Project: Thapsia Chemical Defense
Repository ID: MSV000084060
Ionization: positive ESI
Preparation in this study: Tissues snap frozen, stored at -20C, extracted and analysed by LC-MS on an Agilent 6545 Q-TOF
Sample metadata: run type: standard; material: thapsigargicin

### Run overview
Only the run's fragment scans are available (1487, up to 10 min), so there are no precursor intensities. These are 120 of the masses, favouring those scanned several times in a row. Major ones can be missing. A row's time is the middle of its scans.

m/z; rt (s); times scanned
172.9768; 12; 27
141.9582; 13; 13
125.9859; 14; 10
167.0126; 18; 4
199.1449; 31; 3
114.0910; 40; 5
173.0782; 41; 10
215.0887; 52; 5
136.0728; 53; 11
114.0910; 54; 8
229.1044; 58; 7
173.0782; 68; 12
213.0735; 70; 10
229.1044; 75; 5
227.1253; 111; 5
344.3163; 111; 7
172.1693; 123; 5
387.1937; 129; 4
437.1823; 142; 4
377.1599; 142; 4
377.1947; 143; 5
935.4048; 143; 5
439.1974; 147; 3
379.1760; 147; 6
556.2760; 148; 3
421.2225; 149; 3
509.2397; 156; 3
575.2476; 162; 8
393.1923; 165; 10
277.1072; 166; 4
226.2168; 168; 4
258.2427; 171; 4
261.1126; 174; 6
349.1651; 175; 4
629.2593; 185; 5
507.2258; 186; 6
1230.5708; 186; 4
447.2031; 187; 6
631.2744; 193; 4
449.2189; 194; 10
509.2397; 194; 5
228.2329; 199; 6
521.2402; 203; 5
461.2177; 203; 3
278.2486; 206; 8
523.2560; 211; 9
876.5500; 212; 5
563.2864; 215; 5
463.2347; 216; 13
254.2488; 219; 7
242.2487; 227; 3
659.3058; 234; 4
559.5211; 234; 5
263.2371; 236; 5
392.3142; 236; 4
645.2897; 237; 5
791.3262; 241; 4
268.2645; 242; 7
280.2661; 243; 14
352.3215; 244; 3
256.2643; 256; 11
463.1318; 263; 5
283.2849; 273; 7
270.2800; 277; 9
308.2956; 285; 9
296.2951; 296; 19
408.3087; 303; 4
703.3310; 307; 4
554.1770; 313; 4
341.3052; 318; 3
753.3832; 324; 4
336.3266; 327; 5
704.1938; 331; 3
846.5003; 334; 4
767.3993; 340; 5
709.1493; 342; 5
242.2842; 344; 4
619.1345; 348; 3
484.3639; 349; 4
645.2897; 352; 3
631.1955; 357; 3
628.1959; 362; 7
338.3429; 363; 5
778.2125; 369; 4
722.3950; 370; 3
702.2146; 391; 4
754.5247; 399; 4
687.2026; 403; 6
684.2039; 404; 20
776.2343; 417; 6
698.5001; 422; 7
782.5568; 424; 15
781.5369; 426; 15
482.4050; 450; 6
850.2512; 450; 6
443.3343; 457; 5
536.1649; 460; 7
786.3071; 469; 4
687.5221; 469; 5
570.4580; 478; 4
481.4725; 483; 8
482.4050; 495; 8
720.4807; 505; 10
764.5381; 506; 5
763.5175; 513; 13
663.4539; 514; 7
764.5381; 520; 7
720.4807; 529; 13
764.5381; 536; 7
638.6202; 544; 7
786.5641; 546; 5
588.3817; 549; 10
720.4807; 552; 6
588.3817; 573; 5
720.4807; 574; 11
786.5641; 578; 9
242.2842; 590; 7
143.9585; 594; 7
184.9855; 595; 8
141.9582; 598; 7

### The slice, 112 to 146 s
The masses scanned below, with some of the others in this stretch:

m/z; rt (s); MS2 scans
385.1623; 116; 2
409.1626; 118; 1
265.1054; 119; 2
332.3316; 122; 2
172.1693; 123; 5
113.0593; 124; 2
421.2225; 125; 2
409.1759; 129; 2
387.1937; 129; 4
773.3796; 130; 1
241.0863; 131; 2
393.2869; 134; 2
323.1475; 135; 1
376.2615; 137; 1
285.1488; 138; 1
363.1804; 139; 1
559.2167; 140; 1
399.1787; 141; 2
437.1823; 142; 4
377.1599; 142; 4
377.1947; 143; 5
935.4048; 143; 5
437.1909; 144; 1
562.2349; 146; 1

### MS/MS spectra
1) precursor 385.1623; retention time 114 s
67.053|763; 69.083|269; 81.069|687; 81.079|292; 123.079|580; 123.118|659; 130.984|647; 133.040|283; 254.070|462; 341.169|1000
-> Tentative composition C20H26NaO6+. Estimated probability 0.60.
Annotated peaks:
m/z 67.053 C5H7+
m/z 81.069 C6H9+
m/z 123.079 C6H12NaO+
m/z 341.169 C19H26NaO4+

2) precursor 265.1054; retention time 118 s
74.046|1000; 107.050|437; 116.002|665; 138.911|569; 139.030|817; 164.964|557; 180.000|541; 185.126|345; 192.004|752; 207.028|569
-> Tentative composition C12H18NaO5+. A better scan would help confirm this. Much of the strong signal is not assigned to this ion.

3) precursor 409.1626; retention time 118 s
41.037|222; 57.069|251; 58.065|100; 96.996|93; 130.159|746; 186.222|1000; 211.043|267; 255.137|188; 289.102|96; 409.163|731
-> Fragments with one fitting formula: 130.159 C8H20N+, 58.065 C3H8N+, 57.069 C4H9+, 41.037 C3H5+. Formula candidates: C16H29N2O8S+, score 0.08. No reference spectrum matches.

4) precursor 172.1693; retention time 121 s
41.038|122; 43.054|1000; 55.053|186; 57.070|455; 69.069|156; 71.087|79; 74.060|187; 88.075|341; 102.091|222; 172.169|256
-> Ion C10H22NO+, likely [M+H]+ of C10H21NO; structure open. Estimated probability 0.97.
Chance of each structure for C10H21NO [M+H]+:
Decanamide, CCCCCCCCCC(N)=O (49%)
other (51%)
Annotated peaks:
m/z 41.038 C3H5+
m/z 43.054 C3H7+
m/z 55.053 C4H7+
m/z 57.070 C4H9+
m/z 69.069 C5H9+
m/z 74.060 C3H8NO+
m/z 88.075 C4H10NO+
m/z 102.091 C5H12NO+
m/z 172.169 C10H22NO+ (precursor)

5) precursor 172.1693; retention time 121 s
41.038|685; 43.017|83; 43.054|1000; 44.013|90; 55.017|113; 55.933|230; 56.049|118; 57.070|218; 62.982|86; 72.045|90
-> Ion C10H22NO+, likely [M+H]+ of C10H21NO; structure open. Estimated probability 0.93.
Chance of each structure for C10H21NO [M+H]+:
N-octylacetamide, CCCCCCCCNC(C)=O (19%)
N-(6-methylheptyl)acetamide, CC(=O)NCCCCCC(C)C (10%)
other (71%)
Annotated peaks:
m/z 41.038 C3H5+
m/z 43.017 C2H3O+
m/z 43.054 C3H7+
m/z 44.013 CH2NO+
m/z 55.017 C3H3O+
m/z 56.049 C3H6N+
m/z 57.070 C4H9+
m/z 72.045 C3H6NO+

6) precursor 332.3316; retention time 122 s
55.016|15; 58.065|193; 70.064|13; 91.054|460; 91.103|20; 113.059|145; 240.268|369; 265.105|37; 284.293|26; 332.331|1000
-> [M]+ of C23H42N; a weak lead is Benzyl-dimethyl-tetradecylammonium, CCCCCCCCCCCCCC[N+](C)(C)Cc1ccccc1 or something close to it. The call may need more than this one scan. Estimated probability 0.53.
Annotated peaks:
m/z 58.065 C3H8N+
m/z 91.054 C7H7+
m/z 240.268 C16H34N+
m/z 332.331 C23H42N+ (precursor)

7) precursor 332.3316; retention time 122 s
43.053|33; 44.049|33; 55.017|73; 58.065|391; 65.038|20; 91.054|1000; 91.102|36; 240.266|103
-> [M]+ of C23H42N: Benzyl-dimethyl-tetradecylammonium, CCCCCCCCCCCCCC[N+](C)(C)Cc1ccccc1, or an isomer much like it. Estimated probability 0.94. Likely class: Benzene and substituted derivatives.
Annotated peaks:
m/z 58.065 C3H8N+
m/z 91.054 C7H7+
m/z 240.266 C16H34N+

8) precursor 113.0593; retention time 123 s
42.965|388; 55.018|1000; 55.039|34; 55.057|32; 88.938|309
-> The ion is C6H9O2+. Estimated probability 0.93.
Annotated peaks:
m/z 55.018 C3H3O+

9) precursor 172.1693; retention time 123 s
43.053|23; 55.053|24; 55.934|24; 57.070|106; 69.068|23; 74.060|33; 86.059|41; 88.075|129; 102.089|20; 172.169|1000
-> Ion C10H22NO+, likely [M+H]+ of C10H21NO; structure open. Estimated probability 0.95.
Chance of each structure for C10H21NO [M+H]+:
Decanamide, CCCCCCCCCC(N)=O (46%)
other (54%)
Annotated peaks:
m/z 43.053 C3H7+
m/z 55.053 C4H7+
m/z 57.070 C4H9+
m/z 74.060 C3H8NO+
m/z 86.059 C4H8NO+
m/z 88.075 C4H10NO+
m/z 172.169 C10H22NO+ (precursor)

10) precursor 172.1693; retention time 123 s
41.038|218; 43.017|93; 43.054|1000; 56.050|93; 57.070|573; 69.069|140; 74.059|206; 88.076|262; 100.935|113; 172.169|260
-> Ion C10H22NO+, likely [M+H]+ of C10H21NO; structure open. Estimated probability 0.97.
Chance of each structure for C10H21NO [M+H]+:
Decanamide, CCCCCCCCCC(N)=O (46%)
other (54%)
Annotated peaks:
m/z 41.038 C3H5+
m/z 43.017 C2H3O+
m/z 43.054 C3H7+
m/z 56.050 C3H6N+
m/z 57.070 C4H9+
m/z 69.069 C5H9+
m/z 74.059 C3H8NO+
m/z 88.076 C4H10NO+
m/z 172.169 C10H22NO+ (precursor)

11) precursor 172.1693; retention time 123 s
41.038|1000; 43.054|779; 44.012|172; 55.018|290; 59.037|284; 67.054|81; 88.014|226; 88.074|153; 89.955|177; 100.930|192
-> Ion C10H22NO+, likely [M+H]+ of C10H21NO; structure open. Estimated probability 0.99.
Chance of each structure for C10H21NO [M+H]+:
Decanamide, CCCCCCCCCC(N)=O (42%)
other (58%)
Annotated peaks:
m/z 41.038 C3H5+
m/z 43.054 C3H7+
m/z 44.012 CH2NO+
m/z 55.018 C3H3O+
m/z 67.054 C5H7+

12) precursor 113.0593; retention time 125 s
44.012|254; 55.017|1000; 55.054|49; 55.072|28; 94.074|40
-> Ion C6H9O2+, likely [M+H]+ of C6H8O2; structure open. Estimated probability 0.72.
Annotated peaks:
m/z 55.017 C3H3O+
m/z 55.054 C4H7+

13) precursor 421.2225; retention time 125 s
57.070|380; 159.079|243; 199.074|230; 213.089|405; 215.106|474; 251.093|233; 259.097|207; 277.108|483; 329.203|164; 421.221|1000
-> Tentative composition C23H33O7+. Estimated probability 0.66.
Chance of each structure for C23H32O7 [M+H]+:
COc1ccc(C2CC(COC(C)=O)C(C(=O)OC(C)C)(C(=O)OC(C)C)C2)cc1 (14%)
other (86%)
Annotated peaks:
m/z 57.070 C4H9+
m/z 159.079 C11H11O+
m/z 199.074 C13H11O2+
m/z 213.089 C14H13O2+
m/z 215.106 C14H15O2+
m/z 259.097 C15H15O4+
m/z 277.108 C15H17O5+
m/z 421.221 C23H33O7+ (precursor)

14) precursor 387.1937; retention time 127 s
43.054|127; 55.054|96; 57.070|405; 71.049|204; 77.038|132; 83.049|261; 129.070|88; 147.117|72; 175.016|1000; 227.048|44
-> Ion C19H32O6P+, likely [M+H]+ of C19H31O6P; structure open. Estimated probability 0.74.
Chance of each structure for C19H31O6P [M+H]+:
CC(C)(C)c1ccc(OP2(=O)OCC(CO)(CO)CO2)c(C(C)(C)C)c1 (in silico) (17%)
other (83%)
Annotated peaks:
m/z 43.054 C3H7+
m/z 55.054 C4H7+
m/z 57.070 C4H9+
m/z 71.049 C4H7O+
m/z 77.038 C6H5+
m/z 83.049 C5H7O+
m/z 129.070 C10H9+
m/z 147.117 C11H15+
m/z 175.016 C6H8O4P+

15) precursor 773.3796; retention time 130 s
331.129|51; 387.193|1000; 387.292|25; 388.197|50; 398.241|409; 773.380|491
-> Comes out with scan 14, and together they fit one molecule, C19H31O6P, as [M+H]+ there and [2M+H]+ here. That would make the ion C38H63O12P2+.
Annotated peaks:
m/z 331.129 C15H24O6P+
m/z 773.380 C38H63O12P2+ (precursor)

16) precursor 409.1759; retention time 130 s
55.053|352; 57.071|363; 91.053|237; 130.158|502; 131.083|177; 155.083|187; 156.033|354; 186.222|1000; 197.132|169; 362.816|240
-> Appears at about the same time as scan 14, and together they fit one molecule, C19H31O6P, as [M+H]+ there and [M+Na]+ here. Without that clue: Tentative composition C21H26N2NaO5+. Another ion of the same compound would help confirm this. Estimated probability 0.52.
Annotated peaks:
m/z 55.053 C4H7+
m/z 57.071 C4H9+
m/z 91.053 C7H7+
m/z 130.158 C8H20N+
m/z 197.132 C15H17+

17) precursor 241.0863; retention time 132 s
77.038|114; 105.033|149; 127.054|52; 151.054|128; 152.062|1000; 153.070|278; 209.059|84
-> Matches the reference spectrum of Methyl 2-benzoylbenzoate. Formula C15H12O3, ion [M+H]+, structure COC(=O)c1ccccc1C(=O)c1ccccc1.
Annotated peaks:
m/z 77.038 C6H5+ phenyl
m/z 105.033 C7H5O+ benzoyl
m/z 127.054 C10H7+
m/z 151.054 C12H7+
m/z 152.062 C12H8+•
m/z 153.070 C12H9+
m/z 209.059 C14H9O2+

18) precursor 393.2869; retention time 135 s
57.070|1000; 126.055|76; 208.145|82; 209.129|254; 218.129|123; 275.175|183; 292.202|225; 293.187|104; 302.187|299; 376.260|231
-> Likely CC(C)(C)C(=O)Nc1cc(NC(=O)C(C)(C)C)cc(NC(=O)C(C)(C)C)c1 (C21H33N3O3, [M+NH4]+). Estimated probability 0.71.
Chance of each structure for C21H33N3O3 [M+NH4]+:
CC(C)(C)C(=O)Nc1cc(NC(=O)C(C)(C)C)cc(NC(=O)C(C)(C)C)c1 (71%)
CC(C)(C)C(=O)Nc1cccc(NC(=O)C(C)(C)C)c1NC(=O)C(C)(C)C (4%)
other (25%)
Annotated peaks:
m/z 57.070 C4H9+ (*C(C)(C)C)
m/z 126.055 C6H8NO2+
m/z 208.145 C11H18N3O+
m/z 209.129 C11H17N2O2+
m/z 218.129 C12H16N3O+
m/z 275.175 C16H23N2O2+ (*c1cc(NC(=O)C(C)(C)C)cc(NC(=O)C(C)(C)C)c1)
m/z 302.187 C19H26O3+•
m/z 376.260 C21H34N3O3+

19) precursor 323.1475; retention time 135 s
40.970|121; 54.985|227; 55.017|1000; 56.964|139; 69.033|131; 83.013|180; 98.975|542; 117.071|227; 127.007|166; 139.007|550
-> Tentative composition C15H24NaO6+. A better scan would help confirm this. Much of the strong signal is not assigned to this ion.

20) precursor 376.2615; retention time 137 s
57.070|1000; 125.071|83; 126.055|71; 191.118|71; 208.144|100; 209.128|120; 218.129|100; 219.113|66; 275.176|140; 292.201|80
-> Elutes with scan 18, and the two masses fit one molecule, C21H33N3O3, as [M+NH4]+ there and [M+H]+ here. Likely CC(C)(C)C(=O)Nc1cc(NC(=O)C(C)(C)C)cc(NC(=O)C(C)(C)C)c1 (C21H33N3O3, [M+H]+). Estimated probability 0.73.
Chance of each structure for C21H33N3O3 [M+H]+:
CC(C)(C)C(=O)Nc1cc(NC(=O)C(C)(C)C)cc(NC(=O)C(C)(C)C)c1 (73%)
other (27%)
Annotated peaks:
m/z 57.070 C4H9+ (*C(C)(C)C)
m/z 125.071 C6H9N2O+
m/z 126.055 C6H8NO2+
m/z 191.118 C11H15N2O+
m/z 208.144 C11H18N3O+
m/z 209.128 C11H17N2O2+
m/z 219.113 C12H15N2O2+
m/z 275.176 C16H23N2O2+ (*c1cc(NC(=O)C(C)(C)C)cc(NC(=O)C(C)(C)C)c1)
m/z 292.201 C16H26N3O2+ (*Nc1cc(NC(=O)C(C)(C)C)cc(NC(=O)C(C)(C)C)c1)

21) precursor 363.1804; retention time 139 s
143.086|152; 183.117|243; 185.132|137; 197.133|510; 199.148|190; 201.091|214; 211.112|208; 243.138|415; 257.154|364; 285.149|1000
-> Ion C20H27O6+, likely [M+H]+ of C20H26O6; structure open. Estimated probability 0.95.
Annotated peaks:
m/z 143.086 C11H11+
m/z 183.117 C14H15+
m/z 185.132 C14H17+
m/z 197.133 C15H17+
m/z 199.148 C15H19+
m/z 201.091 C13H13O2+
m/z 211.112 C15H15O+
m/z 243.138 C16H19O2+
m/z 257.154 C17H21O2+
m/z 285.149 C18H21O3+

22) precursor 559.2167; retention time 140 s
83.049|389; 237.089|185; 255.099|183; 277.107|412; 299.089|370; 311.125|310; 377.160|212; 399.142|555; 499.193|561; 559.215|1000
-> Ion C27H36NaO11+, likely [M+Na]+ of C27H36O11; structure open. Estimated probability 1.00.
Annotated peaks:
m/z 83.049 C5H7O+
m/z 255.099 C14H16NaO3+
m/z 277.107 C15H17O5+
m/z 377.160 C20H25O7+
m/z 499.193 C25H32NaO9+
m/z 559.215 C27H36NaO11+ (precursor)

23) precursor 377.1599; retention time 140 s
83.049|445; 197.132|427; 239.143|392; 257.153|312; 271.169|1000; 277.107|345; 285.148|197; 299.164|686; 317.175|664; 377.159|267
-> Ion C20H25O7+, likely [M+H]+ of C20H24O7; structure open. Estimated probability 0.91.
Annotated peaks:
m/z 83.049 C5H7O+
m/z 197.132 C15H17+
m/z 239.143 C17H19O+
m/z 257.153 C17H21O2+
m/z 271.169 C18H23O2+
m/z 277.107 C15H17O5+
m/z 285.148 C18H21O3+
m/z 299.164 C19H23O3+
m/z 377.159 C20H25O7+ (precursor)

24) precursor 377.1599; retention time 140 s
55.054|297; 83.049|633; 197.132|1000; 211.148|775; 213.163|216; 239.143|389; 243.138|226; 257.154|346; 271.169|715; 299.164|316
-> Ion C20H25O7+, likely [M+H]+ of C20H24O7; structure open. Estimated probability 0.89.
Annotated peaks:
m/z 55.054 C4H7+
m/z 83.049 C5H7O+
m/z 197.132 C15H17+
m/z 211.148 C16H19+
m/z 213.163 C16H21+
m/z 239.143 C17H19O+
m/z 243.138 C16H19O2+
m/z 257.154 C17H21O2+
m/z 271.169 C18H23O2+
m/z 299.164 C19H23O3+

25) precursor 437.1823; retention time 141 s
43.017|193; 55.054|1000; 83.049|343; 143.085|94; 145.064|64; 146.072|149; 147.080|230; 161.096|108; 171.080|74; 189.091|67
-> Tentative composition C22H29O9+. Estimated probability 0.70.
Annotated peaks:
m/z 43.017 C2H3O+
m/z 55.054 C4H7+
m/z 83.049 C5H7O+
m/z 143.085 C11H11+
m/z 145.064 C10H9O+
m/z 146.072 C10H10O+•
m/z 147.080 C10H11O+
m/z 161.096 C11H13O+
m/z 171.080 C12H11O+
m/z 189.091 C12H13O2+

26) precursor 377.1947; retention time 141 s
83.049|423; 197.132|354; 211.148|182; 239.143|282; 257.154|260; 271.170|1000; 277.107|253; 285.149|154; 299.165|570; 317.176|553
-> Ion C21H29O6+, likely [M+H]+ of C21H28O6; structure open. Estimated probability 0.87.
Annotated peaks:
m/z 83.049 C5H7O+
m/z 197.132 C15H17+
m/z 211.148 C16H19+
m/z 239.143 C17H19O+
m/z 257.154 C17H21O2+
m/z 271.170 C18H23O2+
m/z 277.107 C15H17O5+
m/z 285.149 C18H21O3+
m/z 299.165 C19H23O3+
m/z 317.176 C19H25O4+

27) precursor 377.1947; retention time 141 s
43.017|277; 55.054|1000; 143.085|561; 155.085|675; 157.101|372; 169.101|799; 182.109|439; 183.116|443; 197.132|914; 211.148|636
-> Ion C21H29O6+, likely [M+H]+ of C21H28O6; structure open. Estimated probability 0.93.
Annotated peaks:
m/z 43.017 C2H3O+
m/z 55.054 C4H7+
m/z 143.085 C11H11+
m/z 155.085 C12H11+
m/z 157.101 C12H13+
m/z 169.101 C13H13+
m/z 182.109 C14H14+•
m/z 183.116 C14H15+
m/z 197.132 C15H17+
m/z 211.148 C16H19+

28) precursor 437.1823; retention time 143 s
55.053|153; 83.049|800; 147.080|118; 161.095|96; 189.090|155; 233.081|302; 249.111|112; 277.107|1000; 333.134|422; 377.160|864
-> Neutral losses: C2H4O2 to 377.160. Fragments with one fitting formula: 55.053 C4H7+. Formula candidates: C23H25N4O5+, score 0.50; C22H29O9+, score 0.18. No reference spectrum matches.

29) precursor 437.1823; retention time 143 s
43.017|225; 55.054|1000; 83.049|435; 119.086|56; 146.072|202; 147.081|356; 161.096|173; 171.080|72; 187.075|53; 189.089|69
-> Tentative composition C22H29O9+. Estimated probability 0.70.
Annotated peaks:
m/z 43.017 C2H3O+
m/z 55.054 C4H7+
m/z 83.049 C5H7O+
m/z 146.072 C10H10O+•
m/z 147.081 C10H11O+
m/z 161.096 C11H13O+
m/z 171.080 C12H11O+
m/z 187.075 C12H11O2+
m/z 189.089 C12H13O2+

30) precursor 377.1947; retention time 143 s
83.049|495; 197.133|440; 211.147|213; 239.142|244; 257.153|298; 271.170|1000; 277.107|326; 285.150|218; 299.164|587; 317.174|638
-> Ion C21H29O6+, likely [M+H]+ of C21H28O6; structure open. Estimated probability 0.87.
Annotated peaks:
m/z 83.049 C5H7O+
m/z 197.133 C15H17+
m/z 211.147 C16H19+
m/z 239.142 C17H19O+
m/z 257.153 C17H21O2+
m/z 271.170 C18H23O2+
m/z 277.107 C15H17O5+
m/z 285.150 C18H21O3+
m/z 299.164 C19H23O3+
m/z 317.174 C19H25O4+

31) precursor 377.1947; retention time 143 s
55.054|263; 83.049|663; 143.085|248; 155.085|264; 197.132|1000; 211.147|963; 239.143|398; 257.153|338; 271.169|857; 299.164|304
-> Ion C21H29O6+, likely [M+H]+ of C21H28O6; structure open. Estimated probability 0.88.
Annotated peaks:
m/z 55.054 C4H7+
m/z 83.049 C5H7O+
m/z 143.085 C11H11+
m/z 155.085 C12H11+
m/z 197.132 C15H17+
m/z 211.147 C16H19+
m/z 239.143 C17H19O+
m/z 257.153 C17H21O2+
m/z 271.169 C18H23O2+
m/z 299.164 C19H23O3+

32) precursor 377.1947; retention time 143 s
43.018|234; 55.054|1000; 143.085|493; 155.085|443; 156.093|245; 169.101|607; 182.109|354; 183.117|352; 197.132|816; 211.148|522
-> Ion C21H29O6+, likely [M+H]+ of C21H28O6; structure open. Estimated probability 0.93.
Annotated peaks:
m/z 43.018 C2H3O+
m/z 55.054 C4H7+
m/z 143.085 C11H11+
m/z 155.085 C12H11+
m/z 156.093 C12H12+•
m/z 169.101 C13H13+
m/z 182.109 C14H14+•
m/z 183.117 C14H15+
m/z 197.132 C15H17+
m/z 211.148 C16H19+

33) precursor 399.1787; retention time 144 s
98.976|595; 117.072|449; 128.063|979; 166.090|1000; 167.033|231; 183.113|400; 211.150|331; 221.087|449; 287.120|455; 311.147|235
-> Appears at about the same time as scan 26, and together they fit one molecule, C21H28O6, as [M+H]+ there and [M+Na]+ here. The ion is then C21H28NaO6+.

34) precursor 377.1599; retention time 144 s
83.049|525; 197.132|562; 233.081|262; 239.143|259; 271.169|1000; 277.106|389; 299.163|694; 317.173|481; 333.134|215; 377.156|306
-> Ion C20H25O7+, likely [M+H]+ of C20H24O7; structure open. Estimated probability 0.89.
Annotated peaks:
m/z 83.049 C5H7O+
m/z 197.132 C15H17+
m/z 233.081 C13H13O4+
m/z 239.143 C17H19O+
m/z 271.169 C18H23O2+
m/z 277.106 C15H17O5+
m/z 299.163 C19H23O3+
m/z 333.134 C18H21O6+
m/z 377.156 C20H25O7+ (precursor)

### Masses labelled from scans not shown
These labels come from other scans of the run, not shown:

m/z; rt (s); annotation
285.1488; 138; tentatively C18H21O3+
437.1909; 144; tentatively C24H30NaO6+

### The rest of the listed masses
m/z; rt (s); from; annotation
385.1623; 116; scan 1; tentatively C20H26NaO6+
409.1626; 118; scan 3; unlabelled
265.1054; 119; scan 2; tentatively C12H18NaO5+ (the spectrum may be mixed)
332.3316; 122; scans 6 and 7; Benzyl-dimethyl-tetradecylammonium or an isomer, C23H42N [M]+, usually a lab contaminant
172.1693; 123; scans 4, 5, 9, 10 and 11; probably C10H21NO [M+H]+
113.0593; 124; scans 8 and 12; probably C6H8O2 [M+H]+
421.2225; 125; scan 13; tentatively C23H33O7+
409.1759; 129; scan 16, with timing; tentatively C21H26N2NaO5+, though it may just be [M+Na]+ of the molecule that gives 387.1937 (C19H31O6P)
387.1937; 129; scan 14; probably C19H31O6P [M+H]+
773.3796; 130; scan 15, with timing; probably [2M+H]+ of the molecule that gives 387.1937 (C19H31O6P)
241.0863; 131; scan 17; putatively Methyl 2-benzoylbenzoate, C15H12O3 [M+H]+, usually a lab contaminant
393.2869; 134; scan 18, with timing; probably [M+NH4]+ of the molecule that gives 376.2615 (C21H33N3O3), usually a lab contaminant
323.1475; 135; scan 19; tentatively C15H24NaO6+ (the spectrum may be mixed)
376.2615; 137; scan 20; likely CC(C)(C)C(=O)Nc1cc(NC(=O)C(C)(C)C)cc(NC(=O)C(C)(C)C)c1, C21H33N3O3 [M+H]+, usually a lab contaminant
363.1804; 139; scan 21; probably C20H26O6 [M+H]+
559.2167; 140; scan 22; probably C27H36O11 [M+Na]+
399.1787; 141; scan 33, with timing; probably [M+Na]+ of the molecule that gives 377.1947 (C21H28O6)
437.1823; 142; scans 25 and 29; tentatively C22H29O9+
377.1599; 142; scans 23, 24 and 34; probably C20H24O7 [M+H]+
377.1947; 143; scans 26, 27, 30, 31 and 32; probably C21H28O6 [M+H]+
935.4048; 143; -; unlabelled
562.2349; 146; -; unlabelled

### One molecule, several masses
- At 129 s, 2 masses probably come from one molecule, C19H31O6P: 387.1937 [M+H]+ and 773.3796 [2M+H]+.
- At 137 s, 2 masses probably come from one molecule, likely CC(C)(C)C(=O)Nc1cc(NC(=O)C(C)(C)C)cc(NC(=O)C(C)(C)C)c1 (C21H33N3O3), usually a lab contaminant: 376.2615 [M+H]+ and 393.2869 [M+NH4]+.
- At 143 s, 2 masses probably come from one molecule, C21H28O6: 377.1947 [M+H]+ and 399.1787 [M+Na]+.